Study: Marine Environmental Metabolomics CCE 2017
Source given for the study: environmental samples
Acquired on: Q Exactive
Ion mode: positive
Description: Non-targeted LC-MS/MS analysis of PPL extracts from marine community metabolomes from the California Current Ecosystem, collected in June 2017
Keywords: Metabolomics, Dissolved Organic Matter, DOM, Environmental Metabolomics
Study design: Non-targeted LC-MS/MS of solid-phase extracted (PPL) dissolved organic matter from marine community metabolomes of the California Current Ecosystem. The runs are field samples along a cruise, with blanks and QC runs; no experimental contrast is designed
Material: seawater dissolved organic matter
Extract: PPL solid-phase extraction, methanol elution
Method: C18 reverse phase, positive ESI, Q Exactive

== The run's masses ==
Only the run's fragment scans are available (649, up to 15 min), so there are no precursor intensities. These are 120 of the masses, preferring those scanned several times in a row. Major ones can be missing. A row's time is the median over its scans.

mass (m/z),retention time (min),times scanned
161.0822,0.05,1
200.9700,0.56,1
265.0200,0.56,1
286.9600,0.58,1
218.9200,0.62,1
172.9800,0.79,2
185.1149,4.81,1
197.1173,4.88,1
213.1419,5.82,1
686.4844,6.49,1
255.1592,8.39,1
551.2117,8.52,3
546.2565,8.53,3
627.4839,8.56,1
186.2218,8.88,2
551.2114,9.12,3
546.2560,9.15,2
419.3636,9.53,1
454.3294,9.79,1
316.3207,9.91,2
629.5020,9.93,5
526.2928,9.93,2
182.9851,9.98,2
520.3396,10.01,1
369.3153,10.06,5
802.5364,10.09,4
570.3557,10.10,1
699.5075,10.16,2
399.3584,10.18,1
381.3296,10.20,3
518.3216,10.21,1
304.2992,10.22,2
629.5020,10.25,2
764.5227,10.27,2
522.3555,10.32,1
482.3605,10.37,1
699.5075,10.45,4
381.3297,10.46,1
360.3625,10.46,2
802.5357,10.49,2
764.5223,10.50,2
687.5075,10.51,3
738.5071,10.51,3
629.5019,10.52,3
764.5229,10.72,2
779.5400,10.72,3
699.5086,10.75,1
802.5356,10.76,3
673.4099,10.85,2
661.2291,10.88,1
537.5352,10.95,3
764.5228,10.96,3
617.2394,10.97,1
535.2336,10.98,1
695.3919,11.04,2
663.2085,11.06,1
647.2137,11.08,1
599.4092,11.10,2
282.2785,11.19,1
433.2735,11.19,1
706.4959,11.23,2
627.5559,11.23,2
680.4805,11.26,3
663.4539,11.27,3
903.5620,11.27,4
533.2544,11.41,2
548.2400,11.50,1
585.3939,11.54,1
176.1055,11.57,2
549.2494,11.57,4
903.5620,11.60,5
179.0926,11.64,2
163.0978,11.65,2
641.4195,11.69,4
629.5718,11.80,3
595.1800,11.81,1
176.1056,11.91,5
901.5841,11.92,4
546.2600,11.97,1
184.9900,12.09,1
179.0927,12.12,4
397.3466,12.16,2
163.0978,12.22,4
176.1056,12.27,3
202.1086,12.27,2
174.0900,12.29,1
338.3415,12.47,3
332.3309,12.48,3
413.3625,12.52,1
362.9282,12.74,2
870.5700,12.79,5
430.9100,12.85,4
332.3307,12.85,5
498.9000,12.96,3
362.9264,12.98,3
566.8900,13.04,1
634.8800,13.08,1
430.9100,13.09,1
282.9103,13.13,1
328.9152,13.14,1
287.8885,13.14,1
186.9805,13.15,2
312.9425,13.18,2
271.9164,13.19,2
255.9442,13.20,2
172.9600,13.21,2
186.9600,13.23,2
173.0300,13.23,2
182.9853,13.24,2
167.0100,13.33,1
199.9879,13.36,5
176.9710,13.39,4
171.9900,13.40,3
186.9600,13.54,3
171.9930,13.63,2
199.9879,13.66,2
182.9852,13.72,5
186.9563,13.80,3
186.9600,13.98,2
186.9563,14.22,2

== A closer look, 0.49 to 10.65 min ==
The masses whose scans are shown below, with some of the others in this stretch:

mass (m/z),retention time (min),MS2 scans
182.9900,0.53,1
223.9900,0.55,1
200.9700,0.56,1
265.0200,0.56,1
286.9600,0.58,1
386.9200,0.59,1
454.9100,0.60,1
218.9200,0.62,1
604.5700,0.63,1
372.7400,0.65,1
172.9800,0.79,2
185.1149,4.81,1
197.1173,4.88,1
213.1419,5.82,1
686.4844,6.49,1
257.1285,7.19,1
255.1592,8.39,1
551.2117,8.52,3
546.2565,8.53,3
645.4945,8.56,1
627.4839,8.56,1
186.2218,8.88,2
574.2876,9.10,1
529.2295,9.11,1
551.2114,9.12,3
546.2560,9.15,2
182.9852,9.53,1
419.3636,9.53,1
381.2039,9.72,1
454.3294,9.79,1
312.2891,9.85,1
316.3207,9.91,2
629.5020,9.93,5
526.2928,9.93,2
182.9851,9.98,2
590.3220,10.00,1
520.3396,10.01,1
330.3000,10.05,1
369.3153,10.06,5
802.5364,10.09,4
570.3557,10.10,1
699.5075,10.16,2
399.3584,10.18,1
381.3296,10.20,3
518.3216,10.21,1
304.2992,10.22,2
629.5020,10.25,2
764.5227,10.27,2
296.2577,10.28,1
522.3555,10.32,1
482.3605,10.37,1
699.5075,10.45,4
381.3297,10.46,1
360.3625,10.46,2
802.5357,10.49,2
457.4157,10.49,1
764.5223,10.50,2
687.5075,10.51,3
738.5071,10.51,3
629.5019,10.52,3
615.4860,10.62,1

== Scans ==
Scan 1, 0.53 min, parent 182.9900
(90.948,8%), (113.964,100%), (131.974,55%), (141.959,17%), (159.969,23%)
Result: Likely inorganic or metal-containing ion.

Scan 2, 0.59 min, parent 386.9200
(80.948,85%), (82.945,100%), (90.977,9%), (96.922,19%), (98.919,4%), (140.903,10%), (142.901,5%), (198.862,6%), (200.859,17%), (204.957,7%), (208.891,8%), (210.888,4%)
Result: Likely inorganic or metal-containing ion.

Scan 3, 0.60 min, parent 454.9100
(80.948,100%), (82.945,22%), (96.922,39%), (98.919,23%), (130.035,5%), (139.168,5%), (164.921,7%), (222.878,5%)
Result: Likely inorganic or metal-containing ion.

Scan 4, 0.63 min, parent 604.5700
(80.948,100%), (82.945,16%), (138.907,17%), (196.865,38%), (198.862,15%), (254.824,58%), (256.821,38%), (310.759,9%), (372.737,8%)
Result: Likely inorganic or metal-containing ion.

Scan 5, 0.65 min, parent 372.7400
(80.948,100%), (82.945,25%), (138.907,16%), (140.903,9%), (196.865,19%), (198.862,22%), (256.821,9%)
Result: Likely inorganic or metal-containing ion.

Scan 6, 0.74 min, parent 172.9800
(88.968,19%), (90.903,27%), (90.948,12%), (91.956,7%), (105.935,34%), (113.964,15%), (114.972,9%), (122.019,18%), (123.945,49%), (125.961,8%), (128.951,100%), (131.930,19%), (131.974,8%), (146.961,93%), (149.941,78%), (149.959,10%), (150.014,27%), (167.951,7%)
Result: Likely inorganic or metal-containing ion.

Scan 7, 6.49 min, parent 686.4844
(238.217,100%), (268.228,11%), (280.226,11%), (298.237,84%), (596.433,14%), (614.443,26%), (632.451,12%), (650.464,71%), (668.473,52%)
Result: Losses from the precursor: H2O to 668.473, 2 H2O to 650.464. Tentative formulas, best first: C37H68NO10+ 0.88. If right, neutral C37H67NO10, [M+H]+. If C37H68NO10+: fragment formulas: 668.473 C37H66NO9+, 650.464 C37H64NO8+, 298.237 C17H32NO3+, 238.217 C15H28NO+.

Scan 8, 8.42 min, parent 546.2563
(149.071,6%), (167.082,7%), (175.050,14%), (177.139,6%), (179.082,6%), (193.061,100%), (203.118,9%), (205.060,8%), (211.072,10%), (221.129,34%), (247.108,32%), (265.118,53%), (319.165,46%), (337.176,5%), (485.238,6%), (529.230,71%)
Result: Losses from the precursor: NH3 to 529.230. Fragment formulas: 529.230 C26H33N4O8+, 319.165 C17H23N2O4+, 265.118 C13H17N2O4+, 193.061 C9H9N2O3+. Tentative composition C26H36N5O8+. Likely class: Benzene and substituted derivatives.

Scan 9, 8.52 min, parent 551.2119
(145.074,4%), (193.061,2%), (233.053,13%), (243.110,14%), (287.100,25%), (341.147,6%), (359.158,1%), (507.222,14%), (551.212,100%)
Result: Losses from the precursor: CO2 to 507.222. Tentative composition C26H32N4NaO8+. Another ion of the same compound would help confirm this.

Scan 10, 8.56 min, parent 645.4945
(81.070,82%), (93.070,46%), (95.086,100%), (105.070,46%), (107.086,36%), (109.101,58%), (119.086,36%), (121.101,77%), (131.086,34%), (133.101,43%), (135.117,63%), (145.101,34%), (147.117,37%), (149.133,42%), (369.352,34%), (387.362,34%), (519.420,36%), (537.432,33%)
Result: Tentative composition C36H69O9+. Another ion of the same compound would help confirm this.

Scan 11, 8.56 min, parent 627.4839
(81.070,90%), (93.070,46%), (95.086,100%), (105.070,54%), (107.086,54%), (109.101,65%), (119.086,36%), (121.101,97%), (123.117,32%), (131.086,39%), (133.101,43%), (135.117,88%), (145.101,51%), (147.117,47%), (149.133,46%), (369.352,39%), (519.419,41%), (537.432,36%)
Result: Fragment formulas: 121.101 C9H13+, 95.086 C7H11+. C36H67O8+; most likely C36H66O8 as [M+H]+. No structure assigned.

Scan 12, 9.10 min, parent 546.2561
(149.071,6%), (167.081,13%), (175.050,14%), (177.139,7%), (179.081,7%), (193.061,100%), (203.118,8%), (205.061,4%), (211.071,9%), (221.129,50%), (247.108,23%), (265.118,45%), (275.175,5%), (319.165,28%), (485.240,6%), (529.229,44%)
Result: Losses from the precursor: NH3 to 529.229. Assigned product ions: 265.118 C13H17N2O4+, 221.129 C12H17N2O2+, 193.061 C9H9N2O3+. C26H36N5O8+; most likely C26H32N4O8 as [M+NH4]+. No structure assigned. Likely class: Benzene and substituted derivatives.

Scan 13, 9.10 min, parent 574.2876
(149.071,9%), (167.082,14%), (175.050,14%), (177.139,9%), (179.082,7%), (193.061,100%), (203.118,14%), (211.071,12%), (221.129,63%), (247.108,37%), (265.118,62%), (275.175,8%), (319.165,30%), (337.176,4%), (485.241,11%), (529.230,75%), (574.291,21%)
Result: Losses from the precursor: C2H7N to 529.230. Fragments with one fitting formula: 167.082 C8H11N2O2+. Tentative formulas, best first: C28H40N5O8+ 0.18.

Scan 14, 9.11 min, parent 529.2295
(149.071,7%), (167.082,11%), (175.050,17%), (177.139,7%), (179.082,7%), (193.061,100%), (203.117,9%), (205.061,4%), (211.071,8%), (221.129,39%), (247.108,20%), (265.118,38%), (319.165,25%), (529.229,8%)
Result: Appears at about the same time as scan 12, and together they fit one molecule, C26H32N4O8, as [M+NH4]+ there and [M+H]+ here. The ion is then C26H33N4O8+.

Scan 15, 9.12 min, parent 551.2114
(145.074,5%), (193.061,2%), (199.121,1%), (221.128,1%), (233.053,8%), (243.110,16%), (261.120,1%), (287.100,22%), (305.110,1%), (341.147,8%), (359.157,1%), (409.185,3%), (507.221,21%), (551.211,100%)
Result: Comes out with scan 12, and together they fit one molecule, C26H32N4O8, as [M+NH4]+ there and [M+Na]+ here. The ion is then C26H32N4NaO8+.

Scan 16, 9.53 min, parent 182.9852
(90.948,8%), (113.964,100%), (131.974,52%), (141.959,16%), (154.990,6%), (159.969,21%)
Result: Likely inorganic or metal-containing ion.

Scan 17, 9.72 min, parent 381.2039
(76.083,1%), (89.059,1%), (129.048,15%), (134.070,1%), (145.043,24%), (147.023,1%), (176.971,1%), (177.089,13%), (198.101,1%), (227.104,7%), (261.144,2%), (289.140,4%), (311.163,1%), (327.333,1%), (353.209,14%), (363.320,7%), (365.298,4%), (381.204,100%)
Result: Losses from the precursor: CO to 353.209. Assigned product ions: 353.209 C21H30NaO3+, 177.089 C9H14NaO2+. C22H30NaO4+; most likely C22H30O4 as [M+Na]+. No structure assigned.

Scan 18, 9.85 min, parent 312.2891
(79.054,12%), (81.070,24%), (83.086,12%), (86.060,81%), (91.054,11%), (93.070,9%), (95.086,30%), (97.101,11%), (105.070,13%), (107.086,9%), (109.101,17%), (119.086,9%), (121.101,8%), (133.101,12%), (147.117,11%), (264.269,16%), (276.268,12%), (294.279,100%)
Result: Losses from the precursor: H2O to 294.279, 2 H2O to 276.268. Fragments: 294.279 C19H36NO+, 95.086 C7H11+, 86.060 C4H8NO+, 81.070 C6H9+. Tentatively the lipid SPB 19:2;O2 (C19H37NO2, [M+H]+).

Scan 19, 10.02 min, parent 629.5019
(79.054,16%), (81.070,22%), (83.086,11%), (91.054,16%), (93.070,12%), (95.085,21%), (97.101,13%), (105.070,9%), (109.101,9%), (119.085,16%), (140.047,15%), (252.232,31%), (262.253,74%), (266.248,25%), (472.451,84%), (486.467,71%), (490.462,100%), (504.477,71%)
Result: Fragments with one fitting formula: 119.085 C9H11+, 95.085 C7H11+, 91.054 C7H7+, 81.070 C6H9+, 79.054 C6H7+. Commonly read as 91.054 (benzyl or tropylium), though other structures fit.

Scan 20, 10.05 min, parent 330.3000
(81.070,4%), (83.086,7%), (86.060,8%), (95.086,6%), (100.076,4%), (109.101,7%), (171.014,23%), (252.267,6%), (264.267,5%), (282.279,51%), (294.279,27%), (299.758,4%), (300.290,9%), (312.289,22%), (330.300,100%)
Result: Fragments: 294.279 C19H36NO+, 282.279 C18H36NO+. The ion is C19H40NO3+.

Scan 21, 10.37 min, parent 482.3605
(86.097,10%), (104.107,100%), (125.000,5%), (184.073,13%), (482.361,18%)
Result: Fragment formulas: 184.073 C5H15NO4P+, 104.107 C5H14NO+, 86.097 C5H12N+. Probably LPC O-16:0, C24H52NO6P, as [M+H]+.

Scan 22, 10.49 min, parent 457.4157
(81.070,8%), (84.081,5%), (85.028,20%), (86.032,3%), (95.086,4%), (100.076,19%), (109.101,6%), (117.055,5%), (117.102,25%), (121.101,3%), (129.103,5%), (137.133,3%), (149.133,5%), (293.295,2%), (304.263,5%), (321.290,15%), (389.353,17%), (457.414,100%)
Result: Losses from the precursor: C5H8 to 389.353. Fragments with one fitting formula: 117.102 C5H13N2O+, 109.101 C8H13+, 100.076 C5H10NO+, 85.028 C4H5O2+, 81.070 C6H9+.

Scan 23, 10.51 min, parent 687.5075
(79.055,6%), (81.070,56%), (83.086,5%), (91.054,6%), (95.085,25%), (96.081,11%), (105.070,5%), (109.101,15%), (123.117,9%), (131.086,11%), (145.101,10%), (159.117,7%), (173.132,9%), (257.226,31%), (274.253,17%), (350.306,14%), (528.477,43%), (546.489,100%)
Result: Losses from the precursor: C2H8NO4P to 546.489. Tentatively the lipid PE-Cer 35:3;O3 (C37H71N2O7P, [M+H]+).

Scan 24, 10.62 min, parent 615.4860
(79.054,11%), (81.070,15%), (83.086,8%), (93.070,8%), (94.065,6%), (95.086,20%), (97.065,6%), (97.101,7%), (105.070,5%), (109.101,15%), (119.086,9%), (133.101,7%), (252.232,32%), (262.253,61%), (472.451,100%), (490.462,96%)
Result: Fragments with one fitting formula: 119.086 C9H11+, 109.101 C8H13+, 95.086 C7H11+, 81.070 C6H9+, 79.054 C6H7+. Tentative formulas, best first: C34H68N2O5P+ 0.32.

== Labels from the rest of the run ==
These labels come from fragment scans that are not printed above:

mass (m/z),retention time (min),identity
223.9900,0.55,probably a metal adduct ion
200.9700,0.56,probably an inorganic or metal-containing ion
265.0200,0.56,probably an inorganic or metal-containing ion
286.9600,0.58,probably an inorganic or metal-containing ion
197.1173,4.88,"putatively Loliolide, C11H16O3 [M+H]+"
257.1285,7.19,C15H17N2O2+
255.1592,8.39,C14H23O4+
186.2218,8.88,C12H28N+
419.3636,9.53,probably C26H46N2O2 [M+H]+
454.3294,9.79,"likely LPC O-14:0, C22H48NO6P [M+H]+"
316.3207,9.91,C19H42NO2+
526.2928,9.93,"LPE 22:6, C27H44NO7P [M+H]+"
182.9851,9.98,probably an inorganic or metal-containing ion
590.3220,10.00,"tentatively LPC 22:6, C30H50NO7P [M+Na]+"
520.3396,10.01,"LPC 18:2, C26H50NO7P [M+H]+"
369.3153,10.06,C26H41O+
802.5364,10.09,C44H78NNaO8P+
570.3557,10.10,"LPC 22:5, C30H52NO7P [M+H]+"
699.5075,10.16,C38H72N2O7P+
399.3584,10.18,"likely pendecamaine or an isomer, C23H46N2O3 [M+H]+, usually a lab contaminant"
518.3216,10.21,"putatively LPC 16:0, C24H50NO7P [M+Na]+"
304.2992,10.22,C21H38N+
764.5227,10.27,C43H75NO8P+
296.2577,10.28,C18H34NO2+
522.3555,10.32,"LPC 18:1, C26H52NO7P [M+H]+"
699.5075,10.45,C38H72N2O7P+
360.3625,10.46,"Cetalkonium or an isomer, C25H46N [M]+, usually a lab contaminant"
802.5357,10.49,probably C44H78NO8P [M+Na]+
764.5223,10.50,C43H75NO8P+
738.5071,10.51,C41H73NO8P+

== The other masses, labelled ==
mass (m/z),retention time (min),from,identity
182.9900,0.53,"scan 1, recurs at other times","probably an inorganic or metal-containing ion (perhaps background, or a peak's tail)"
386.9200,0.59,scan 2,probably an inorganic or metal-containing ion
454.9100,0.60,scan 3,probably an inorganic or metal-containing ion
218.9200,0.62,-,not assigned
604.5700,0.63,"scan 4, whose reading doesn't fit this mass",not assigned
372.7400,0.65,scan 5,probably an inorganic or metal-containing ion
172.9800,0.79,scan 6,probably an inorganic or metal-containing ion
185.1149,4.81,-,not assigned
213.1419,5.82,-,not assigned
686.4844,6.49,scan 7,not assigned
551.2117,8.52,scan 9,tentatively C26H32N4NaO8+
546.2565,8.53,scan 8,tentatively C26H36N5O8+
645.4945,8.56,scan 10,tentatively C36H69O9+
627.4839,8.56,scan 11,probably C36H66O8 [M+H]+
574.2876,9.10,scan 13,not assigned
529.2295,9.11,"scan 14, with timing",probably [M+H]+ of the molecule that gives 546.2560 (C26H32N4O8)
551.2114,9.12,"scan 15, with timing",probably [M+Na]+ of the molecule that gives 546.2560 (C26H32N4O8)
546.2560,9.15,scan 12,probably C26H32N4O8 [M+NH4]+
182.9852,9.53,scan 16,probably an inorganic or metal-containing ion
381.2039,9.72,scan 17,probably C22H30O4 [M+Na]+
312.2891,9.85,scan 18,"tentatively SPB 19:2;O2, C19H37NO2 [M+H]+"
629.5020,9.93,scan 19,not assigned
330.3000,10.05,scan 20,C19H40NO3+
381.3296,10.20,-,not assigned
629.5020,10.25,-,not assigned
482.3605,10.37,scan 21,"likely LPC O-16:0, C24H52NO6P [M+H]+"
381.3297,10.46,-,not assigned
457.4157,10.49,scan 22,not assigned
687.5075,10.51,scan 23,"tentatively PE-Cer 35:3;O3, C37H71N2O7P [M+H]+"
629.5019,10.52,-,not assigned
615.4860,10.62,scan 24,not assigned

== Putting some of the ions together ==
- At 9.15 min, 3 masses probably come from one molecule, C26H32N4O8: 546.2560 [M+NH4]+, 529.2295 [M+H]+ and 551.2114 [M+Na]+.